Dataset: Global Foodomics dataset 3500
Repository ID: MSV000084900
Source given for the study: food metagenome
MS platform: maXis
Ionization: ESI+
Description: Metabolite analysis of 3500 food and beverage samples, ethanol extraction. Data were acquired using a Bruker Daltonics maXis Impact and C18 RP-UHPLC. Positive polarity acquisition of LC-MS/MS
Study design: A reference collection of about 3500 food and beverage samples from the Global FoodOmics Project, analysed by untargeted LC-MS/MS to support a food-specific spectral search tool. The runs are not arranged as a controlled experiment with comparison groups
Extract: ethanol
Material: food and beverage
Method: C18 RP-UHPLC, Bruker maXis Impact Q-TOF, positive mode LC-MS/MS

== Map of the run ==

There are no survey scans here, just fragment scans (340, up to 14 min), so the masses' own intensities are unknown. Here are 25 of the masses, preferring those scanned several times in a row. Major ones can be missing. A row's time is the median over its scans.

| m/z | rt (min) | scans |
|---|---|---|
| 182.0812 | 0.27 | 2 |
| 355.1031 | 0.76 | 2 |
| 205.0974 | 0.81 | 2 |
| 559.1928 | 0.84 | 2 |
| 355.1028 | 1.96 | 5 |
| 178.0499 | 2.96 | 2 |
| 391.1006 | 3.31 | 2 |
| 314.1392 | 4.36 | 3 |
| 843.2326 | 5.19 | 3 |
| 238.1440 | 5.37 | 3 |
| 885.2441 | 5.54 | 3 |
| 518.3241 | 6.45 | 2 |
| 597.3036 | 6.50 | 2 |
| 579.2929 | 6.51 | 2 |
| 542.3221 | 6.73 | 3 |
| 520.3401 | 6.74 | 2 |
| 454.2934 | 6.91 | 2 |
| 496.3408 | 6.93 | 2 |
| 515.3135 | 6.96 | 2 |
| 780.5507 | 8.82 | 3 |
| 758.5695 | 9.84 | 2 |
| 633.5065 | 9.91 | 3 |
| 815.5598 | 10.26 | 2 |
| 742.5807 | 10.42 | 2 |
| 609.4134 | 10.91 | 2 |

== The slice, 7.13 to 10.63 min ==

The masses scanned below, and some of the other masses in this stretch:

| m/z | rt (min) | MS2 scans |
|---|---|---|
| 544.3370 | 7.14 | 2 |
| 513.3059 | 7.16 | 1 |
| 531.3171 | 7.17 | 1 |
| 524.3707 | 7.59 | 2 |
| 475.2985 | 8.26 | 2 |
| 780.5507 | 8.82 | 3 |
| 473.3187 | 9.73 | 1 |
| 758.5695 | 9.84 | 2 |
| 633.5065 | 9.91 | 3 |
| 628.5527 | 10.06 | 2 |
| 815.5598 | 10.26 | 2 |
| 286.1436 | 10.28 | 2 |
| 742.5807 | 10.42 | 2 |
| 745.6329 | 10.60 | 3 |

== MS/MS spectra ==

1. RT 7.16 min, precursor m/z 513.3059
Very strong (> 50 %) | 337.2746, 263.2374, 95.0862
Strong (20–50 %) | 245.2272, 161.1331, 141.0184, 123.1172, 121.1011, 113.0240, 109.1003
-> Ion formula C27H45O9+; adduct and structure open.
Fragment ions: 95.0862 = C7H11+ | 109.1003 = C8H13+ | 121.1011 = C9H13+ | 123.1172 = C9H15+ | 141.0184 = C6H5O4+

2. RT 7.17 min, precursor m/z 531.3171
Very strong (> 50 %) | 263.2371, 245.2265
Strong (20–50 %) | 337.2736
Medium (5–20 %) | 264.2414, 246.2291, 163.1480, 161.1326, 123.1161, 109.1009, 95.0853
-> Likely formula C27H46O10 ([M+H]+, ion C27H47O10+).
Chance of each structure for C27H46O10 [M+H]+: CCCCCC=CCC=CCCCCCCCC(=O)OCC(O)COC1OC(C(=O)O)C(O)C(O)C1O: 0.26 | not listed: 0.74
Fragment ions: 95.0853 = C7H11+ | 109.1009 = C8H13+ | 123.1161 = C9H15+ | 161.1326 = C12H17+ | 163.1480 = C12H19+ | 245.2265 = C18H29+ | 263.2371 = C18H31O+ | 337.2736 = C21H37O3+

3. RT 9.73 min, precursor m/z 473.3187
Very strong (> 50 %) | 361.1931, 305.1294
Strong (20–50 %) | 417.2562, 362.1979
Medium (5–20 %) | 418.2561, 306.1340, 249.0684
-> Likely formula C29H45O3P ([M+H]+, ion C29H46O3P+).

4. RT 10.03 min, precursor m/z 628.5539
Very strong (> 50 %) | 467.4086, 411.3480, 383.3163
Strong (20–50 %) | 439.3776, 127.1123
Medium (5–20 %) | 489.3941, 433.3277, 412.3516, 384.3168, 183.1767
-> triacylglycerol; TG 34:0; C37H70O6; [M+NH4]+. Sum composition; the individual chains are not resolved.
Fragment ions: 127.1123 = C8H15O+ | 439.3776 = C27H51O4+ | 467.4086 = C29H55O4+

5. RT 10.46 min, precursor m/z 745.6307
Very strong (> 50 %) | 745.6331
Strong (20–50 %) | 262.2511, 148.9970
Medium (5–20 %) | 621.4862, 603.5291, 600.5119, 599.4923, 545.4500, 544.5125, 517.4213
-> Tentative composition C45H86NaO6+. A better scan would help confirm this.

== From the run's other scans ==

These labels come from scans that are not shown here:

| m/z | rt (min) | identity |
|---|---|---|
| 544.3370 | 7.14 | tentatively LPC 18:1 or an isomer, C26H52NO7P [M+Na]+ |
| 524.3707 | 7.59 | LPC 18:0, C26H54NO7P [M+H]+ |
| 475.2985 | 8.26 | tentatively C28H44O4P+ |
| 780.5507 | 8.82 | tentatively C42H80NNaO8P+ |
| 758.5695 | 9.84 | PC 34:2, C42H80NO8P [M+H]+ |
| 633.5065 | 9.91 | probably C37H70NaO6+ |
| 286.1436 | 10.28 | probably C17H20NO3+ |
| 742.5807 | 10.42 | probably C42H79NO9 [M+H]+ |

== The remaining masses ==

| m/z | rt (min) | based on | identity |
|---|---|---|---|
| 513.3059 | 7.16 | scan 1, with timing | probably [M+H-H2O]+ of the molecule that gives 531.3171 (C27H46O10) |
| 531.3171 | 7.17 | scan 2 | probably C27H46O10 [M+H]+ |
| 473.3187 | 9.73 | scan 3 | probably C29H45O3P [M+H]+ |
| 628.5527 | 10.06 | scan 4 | TG 34:0, C37H70O6 [M+NH4]+ |
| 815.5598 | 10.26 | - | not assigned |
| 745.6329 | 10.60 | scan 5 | tentatively C45H86NaO6+ |

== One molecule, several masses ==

- At 7.17 min, 2 masses probably come from one molecule, C27H46O10: 531.3171 [M+H]+ and 513.3059 [M+H-H2O]+.